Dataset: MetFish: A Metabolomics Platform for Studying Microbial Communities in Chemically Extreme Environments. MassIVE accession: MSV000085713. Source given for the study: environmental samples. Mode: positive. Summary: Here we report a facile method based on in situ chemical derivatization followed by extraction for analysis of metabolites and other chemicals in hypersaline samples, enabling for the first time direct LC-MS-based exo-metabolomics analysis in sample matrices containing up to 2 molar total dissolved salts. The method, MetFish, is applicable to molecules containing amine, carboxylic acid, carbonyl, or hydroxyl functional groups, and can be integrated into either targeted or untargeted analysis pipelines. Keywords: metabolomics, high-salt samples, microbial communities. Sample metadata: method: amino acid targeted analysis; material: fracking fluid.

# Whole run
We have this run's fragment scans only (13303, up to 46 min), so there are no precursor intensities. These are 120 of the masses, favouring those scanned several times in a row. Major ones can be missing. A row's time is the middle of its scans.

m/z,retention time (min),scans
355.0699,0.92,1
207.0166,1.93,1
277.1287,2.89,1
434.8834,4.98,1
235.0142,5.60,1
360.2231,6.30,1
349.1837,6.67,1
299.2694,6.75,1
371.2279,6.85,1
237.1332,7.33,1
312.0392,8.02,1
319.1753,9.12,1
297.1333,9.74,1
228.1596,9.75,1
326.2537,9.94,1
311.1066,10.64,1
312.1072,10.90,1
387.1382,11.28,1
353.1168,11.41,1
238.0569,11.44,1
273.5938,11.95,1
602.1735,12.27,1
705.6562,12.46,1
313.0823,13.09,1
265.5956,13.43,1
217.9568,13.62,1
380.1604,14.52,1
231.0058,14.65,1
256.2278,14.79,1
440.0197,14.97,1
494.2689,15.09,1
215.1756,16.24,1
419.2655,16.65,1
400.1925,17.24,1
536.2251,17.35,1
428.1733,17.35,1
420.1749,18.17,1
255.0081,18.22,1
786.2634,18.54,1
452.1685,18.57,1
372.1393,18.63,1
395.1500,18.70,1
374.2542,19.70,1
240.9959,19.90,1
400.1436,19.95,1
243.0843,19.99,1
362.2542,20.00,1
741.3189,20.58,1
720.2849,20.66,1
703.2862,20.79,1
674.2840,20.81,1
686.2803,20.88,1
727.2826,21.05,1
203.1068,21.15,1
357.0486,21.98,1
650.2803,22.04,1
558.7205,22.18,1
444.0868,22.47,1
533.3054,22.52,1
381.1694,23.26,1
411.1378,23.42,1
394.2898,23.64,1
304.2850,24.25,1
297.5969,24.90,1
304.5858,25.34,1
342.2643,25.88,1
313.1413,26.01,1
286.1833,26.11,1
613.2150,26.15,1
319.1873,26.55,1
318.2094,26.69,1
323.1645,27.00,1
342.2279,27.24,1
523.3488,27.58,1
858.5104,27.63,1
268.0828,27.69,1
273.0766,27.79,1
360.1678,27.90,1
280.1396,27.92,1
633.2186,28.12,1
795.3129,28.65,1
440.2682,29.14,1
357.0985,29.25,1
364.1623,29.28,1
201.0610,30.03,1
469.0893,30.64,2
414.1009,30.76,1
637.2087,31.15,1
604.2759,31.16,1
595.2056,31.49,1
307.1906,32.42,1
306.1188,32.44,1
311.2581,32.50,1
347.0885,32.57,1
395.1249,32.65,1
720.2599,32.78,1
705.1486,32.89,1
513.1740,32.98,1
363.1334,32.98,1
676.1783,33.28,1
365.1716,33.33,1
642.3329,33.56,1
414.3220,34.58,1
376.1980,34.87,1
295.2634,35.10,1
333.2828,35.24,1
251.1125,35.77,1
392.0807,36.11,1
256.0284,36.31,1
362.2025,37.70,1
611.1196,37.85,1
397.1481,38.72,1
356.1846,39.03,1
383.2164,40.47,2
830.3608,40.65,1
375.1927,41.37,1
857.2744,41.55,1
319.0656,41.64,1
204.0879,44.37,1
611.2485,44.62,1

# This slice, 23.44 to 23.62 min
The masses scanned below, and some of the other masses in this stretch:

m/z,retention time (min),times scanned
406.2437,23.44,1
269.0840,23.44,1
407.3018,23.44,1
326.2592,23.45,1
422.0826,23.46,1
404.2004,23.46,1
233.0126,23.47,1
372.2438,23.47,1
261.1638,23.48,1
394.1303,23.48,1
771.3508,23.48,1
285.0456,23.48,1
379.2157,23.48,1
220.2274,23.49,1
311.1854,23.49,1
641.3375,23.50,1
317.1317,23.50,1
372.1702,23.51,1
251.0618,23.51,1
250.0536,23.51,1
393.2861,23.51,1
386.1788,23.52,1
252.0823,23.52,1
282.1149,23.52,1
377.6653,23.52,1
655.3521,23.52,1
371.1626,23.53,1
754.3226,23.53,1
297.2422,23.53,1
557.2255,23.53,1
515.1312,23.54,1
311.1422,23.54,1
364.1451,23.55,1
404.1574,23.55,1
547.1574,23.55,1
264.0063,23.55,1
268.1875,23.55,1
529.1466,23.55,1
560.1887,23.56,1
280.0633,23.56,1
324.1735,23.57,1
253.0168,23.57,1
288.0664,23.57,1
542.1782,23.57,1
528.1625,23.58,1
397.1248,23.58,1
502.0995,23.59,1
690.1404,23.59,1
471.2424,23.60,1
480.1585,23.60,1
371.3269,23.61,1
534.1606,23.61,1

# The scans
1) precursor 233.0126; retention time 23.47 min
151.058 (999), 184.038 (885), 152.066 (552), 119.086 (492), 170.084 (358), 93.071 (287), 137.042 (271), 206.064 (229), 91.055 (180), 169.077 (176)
Fragments with one fitting formula: 93.071 C7H9+, 91.055 C7H7+.

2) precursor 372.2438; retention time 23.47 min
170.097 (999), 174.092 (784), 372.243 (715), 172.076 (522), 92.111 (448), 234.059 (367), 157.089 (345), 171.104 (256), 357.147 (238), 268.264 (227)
Best ion formula, uncertain: C25H30N3+.

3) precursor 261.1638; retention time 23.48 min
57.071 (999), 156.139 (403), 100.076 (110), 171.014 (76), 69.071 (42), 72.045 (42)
Tentative formulas, best first: C12H25N2O2S+ 0.30. Fragments with one fitting formula: 100.076 C5H10NO+, 57.071 C4H9+.

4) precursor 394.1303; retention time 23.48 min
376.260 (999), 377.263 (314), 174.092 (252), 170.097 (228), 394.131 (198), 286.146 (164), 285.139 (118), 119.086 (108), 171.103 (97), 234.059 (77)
Fragments with one fitting formula: 119.086 C9H11+.

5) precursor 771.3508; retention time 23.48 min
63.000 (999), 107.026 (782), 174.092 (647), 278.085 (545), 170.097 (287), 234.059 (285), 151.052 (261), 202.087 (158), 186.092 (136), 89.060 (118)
Fragments with one fitting formula: 89.060 C4H9O2+.

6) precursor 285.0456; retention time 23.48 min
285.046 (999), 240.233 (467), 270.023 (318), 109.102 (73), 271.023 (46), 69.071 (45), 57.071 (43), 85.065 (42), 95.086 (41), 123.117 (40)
Fragments with one fitting formula: 69.071 C5H9+, 57.071 C4H9+.

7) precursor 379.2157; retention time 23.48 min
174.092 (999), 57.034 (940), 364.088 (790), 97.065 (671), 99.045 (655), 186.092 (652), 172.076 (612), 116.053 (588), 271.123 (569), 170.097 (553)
Best ion formula, uncertain: C17H32NO8+. What was isolated is the M+1 isotope of that ion. Estimated probability 0.59.

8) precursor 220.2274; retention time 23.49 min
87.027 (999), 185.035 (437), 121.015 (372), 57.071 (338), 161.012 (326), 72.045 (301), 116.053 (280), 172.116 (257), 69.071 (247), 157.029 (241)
Unknown.

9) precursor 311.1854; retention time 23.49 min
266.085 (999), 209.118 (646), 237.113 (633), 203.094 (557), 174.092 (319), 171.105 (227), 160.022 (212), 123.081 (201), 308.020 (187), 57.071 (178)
Fragments with one fitting formula: 123.081 C8H11O+.

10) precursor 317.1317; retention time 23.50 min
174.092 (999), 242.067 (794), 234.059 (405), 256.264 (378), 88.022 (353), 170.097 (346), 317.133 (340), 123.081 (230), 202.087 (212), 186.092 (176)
Fragments with one fitting formula: 123.081 C8H11O+.

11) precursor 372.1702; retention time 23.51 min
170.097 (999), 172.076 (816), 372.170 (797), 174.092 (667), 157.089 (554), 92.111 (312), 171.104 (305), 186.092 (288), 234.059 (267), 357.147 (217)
Likely calcium adduct ion: CaC13H33N2O5Cl+. Estimated probability 0.51.

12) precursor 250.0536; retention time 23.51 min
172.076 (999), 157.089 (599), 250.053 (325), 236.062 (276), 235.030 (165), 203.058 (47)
Best ion formula, uncertain: C12H12NO3S+. The call may need more than this one scan. Estimated probability 0.71.
Annotated peaks:
- 157.089: C11H11N+•
- 172.076: C11H10NO+ loss of CH2O2S
- 235.030: C11H9NO3S+•
- 250.053: precursor

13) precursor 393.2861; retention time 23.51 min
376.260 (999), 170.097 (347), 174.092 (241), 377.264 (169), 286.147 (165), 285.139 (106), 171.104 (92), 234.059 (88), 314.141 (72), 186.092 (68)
Best ion formula, uncertain: C21H37N4O3+. This ion alone may not settle the call. Estimated probability 0.79.
Annotated peaks:
- 186.092: C12H12NO+
- 376.260: C21H34N3O3+ loss of NH3

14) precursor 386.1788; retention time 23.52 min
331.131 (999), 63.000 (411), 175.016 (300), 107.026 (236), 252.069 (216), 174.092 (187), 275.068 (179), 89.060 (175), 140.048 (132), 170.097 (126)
Fragments with one fitting formula: 89.060 C4H9O2+.

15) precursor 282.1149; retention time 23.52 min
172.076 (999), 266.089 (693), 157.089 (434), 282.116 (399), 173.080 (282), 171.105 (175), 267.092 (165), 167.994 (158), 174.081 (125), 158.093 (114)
Best ion formula, uncertain: C14H20NO3S+. This ion alone may not settle the call. Estimated probability 0.74.
Annotated peaks:
- 157.089: C11H11N+•
- 172.076: C11H10NO+
- 282.116: precursor

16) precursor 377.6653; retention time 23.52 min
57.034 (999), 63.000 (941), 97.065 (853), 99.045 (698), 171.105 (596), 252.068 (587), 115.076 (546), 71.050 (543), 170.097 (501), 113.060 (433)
Fragments with one fitting formula: 115.076 C6H11O2+, 113.060 C6H9O2+, 99.045 C5H7O2+, 97.065 C6H9O+, 71.050 C4H7O+, 57.034 C3H5O+.

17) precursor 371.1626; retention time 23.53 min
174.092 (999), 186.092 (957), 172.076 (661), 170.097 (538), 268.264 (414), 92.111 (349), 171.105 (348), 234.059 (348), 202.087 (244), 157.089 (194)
Unknown.

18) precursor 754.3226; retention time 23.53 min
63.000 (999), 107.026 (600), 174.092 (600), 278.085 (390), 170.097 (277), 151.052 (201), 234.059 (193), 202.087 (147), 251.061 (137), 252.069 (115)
No annotation.

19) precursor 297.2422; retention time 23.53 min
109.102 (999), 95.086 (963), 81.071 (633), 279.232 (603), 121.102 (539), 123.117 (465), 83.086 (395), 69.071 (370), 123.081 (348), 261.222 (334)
Best ion formula, uncertain: C18H33O3+. This ion alone may not settle the call. Estimated probability 0.80.
Annotated peaks:
- 69.071: C5H9+
- 81.071: C6H9+
- 83.086: C6H11+
- 95.086: C7H11+
- 109.102: C8H13+ loss of C10H20O3
- 121.102: C9H13+ loss of C9H20O3
- 123.081: C8H11O+ loss of C10H22O2
- 123.117: C9H15+ loss of C9H18O3
- 261.222: C18H29O+ loss of 2 H2O
- 279.232: C18H31O2+ loss of H2O

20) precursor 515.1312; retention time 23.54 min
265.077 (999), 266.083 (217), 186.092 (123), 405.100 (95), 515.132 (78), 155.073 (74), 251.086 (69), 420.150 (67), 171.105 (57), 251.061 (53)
Best ion formula, uncertain: C25H27N2O6S2+. Estimated probability 0.57.
Annotated peaks:
- 186.092: C12H12NO+
- 251.086: C12H15N2O2S+
- 405.100: C24H21O2S2+ loss of CH6N2O4
- 515.132: precursor
Chance of each structure for C25H26N2O6S2 [M+H]+:
- 13% CC1(C)C(C=CC=CC=C2Nc3ccc(S(=O)(=O)O)cc3C2(C)C)=Nc2ccc(S(=O)(=O)O)cc21
- 87% something else

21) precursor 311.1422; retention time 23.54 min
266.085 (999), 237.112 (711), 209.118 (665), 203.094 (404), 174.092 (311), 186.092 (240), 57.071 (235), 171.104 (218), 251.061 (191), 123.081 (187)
Precursor loses C2H7N to 266.085. Fragments with one fitting formula: 123.081 C8H11O+, 57.071 C4H9+.

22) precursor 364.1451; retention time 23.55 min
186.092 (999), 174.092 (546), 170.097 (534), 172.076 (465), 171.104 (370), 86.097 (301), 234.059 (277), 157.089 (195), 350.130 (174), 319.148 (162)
Likely calcium adduct ion: CaC12H28N4O4S+. Estimated probability 0.52.

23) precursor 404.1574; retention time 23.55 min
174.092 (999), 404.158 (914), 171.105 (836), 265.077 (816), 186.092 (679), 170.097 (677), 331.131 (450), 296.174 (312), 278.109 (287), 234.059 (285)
Unknown.

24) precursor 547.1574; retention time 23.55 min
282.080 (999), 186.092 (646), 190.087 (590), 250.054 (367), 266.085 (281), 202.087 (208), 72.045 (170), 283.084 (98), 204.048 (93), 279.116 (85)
Tentative formulas, best first: C17H33N4O12P2+ 0.21. Fragments with one fitting formula: 72.045 C3H6NO+.

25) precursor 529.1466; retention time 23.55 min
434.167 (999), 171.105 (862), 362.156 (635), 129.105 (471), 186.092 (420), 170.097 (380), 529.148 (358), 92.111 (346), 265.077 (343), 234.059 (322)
Unassigned.

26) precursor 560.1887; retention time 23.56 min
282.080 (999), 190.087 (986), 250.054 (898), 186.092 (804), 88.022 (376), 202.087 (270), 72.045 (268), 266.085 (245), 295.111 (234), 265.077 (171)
Fragments with one fitting formula: 72.045 C3H6NO+.

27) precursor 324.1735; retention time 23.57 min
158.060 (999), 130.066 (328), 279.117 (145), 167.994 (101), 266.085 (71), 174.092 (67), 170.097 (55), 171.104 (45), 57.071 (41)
Precursor loses C2H7N to 279.117. Fragments with one fitting formula: 130.066 C9H8N+.

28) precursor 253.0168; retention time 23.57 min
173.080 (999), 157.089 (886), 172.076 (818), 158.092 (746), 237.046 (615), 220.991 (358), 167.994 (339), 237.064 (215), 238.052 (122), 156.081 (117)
Precursor loses CH4O to 220.991.

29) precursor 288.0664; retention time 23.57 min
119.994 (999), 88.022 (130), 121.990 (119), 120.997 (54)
Ion formula C13H15NNaO3S+; adduct and structure open. This ion alone may not settle the call. Some main peaks are unassigned, so the spectrum may be mixed.

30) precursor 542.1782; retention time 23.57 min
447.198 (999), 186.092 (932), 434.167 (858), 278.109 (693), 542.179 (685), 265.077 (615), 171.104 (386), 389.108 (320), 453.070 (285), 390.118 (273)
Not annotated.

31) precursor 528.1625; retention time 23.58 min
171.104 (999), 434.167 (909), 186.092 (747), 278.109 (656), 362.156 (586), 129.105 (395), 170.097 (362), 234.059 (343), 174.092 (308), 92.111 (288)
No annotation.

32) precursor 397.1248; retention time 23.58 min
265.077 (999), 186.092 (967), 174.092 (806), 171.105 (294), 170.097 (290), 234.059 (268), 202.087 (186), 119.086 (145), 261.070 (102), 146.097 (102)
Fragments with one fitting formula: 146.097 C10H12N+, 119.086 C9H11+.

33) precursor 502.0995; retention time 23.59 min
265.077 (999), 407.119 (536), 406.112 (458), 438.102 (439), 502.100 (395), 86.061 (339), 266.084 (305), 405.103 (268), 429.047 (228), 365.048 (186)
Fragments with one fitting formula: 86.061 C4H8NO+.

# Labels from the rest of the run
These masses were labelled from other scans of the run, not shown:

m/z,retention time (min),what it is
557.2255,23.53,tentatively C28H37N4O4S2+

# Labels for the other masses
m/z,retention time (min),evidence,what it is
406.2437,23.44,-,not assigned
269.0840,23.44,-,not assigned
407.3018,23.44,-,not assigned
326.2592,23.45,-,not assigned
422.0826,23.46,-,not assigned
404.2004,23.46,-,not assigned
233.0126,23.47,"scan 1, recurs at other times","not assigned (perhaps background, or a peak's tail)"
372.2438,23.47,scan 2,tentatively C25H30N3+
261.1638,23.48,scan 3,not assigned
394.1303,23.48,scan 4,not assigned
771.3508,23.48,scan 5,not assigned
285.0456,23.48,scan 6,not assigned
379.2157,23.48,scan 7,perhaps an isotope peak of C17H32NO8+
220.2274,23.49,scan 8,not assigned
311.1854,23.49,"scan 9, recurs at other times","not assigned (perhaps background, or a peak's tail)"
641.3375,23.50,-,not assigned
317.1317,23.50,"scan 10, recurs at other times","not assigned (perhaps background, or a peak's tail)"
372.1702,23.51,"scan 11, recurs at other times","probably a calcium adduct ion (perhaps background, or a peak's tail)"
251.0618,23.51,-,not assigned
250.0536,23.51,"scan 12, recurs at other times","tentatively C12H12NO3S+ (perhaps background, or a peak's tail)"
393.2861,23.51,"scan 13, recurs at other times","tentatively C21H37N4O3+ (perhaps background, or a peak's tail)"
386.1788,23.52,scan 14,not assigned
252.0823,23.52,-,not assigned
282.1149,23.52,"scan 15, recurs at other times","tentatively C14H20NO3S+ (perhaps background, or a peak's tail)"
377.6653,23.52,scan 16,not assigned
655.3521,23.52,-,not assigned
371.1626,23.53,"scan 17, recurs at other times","not assigned (perhaps background, or a peak's tail)"
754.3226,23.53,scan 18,not assigned
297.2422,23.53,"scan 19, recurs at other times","tentatively C18H33O3+ (perhaps background, or a peak's tail)"
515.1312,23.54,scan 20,tentatively C25H27N2O6S2+
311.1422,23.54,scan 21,not assigned
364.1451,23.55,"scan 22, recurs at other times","probably a calcium adduct ion (perhaps background, or a peak's tail)"
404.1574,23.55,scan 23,not assigned
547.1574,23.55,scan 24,not assigned
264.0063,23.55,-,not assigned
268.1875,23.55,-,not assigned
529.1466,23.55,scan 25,not assigned
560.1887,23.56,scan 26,not assigned
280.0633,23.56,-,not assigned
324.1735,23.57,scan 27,not assigned
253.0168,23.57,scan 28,not assigned
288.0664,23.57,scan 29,probably C13H15NNaO3S+ (the spectrum may be mixed)
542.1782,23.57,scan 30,not assigned
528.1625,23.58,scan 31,not assigned
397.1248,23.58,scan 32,not assigned
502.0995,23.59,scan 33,not assigned
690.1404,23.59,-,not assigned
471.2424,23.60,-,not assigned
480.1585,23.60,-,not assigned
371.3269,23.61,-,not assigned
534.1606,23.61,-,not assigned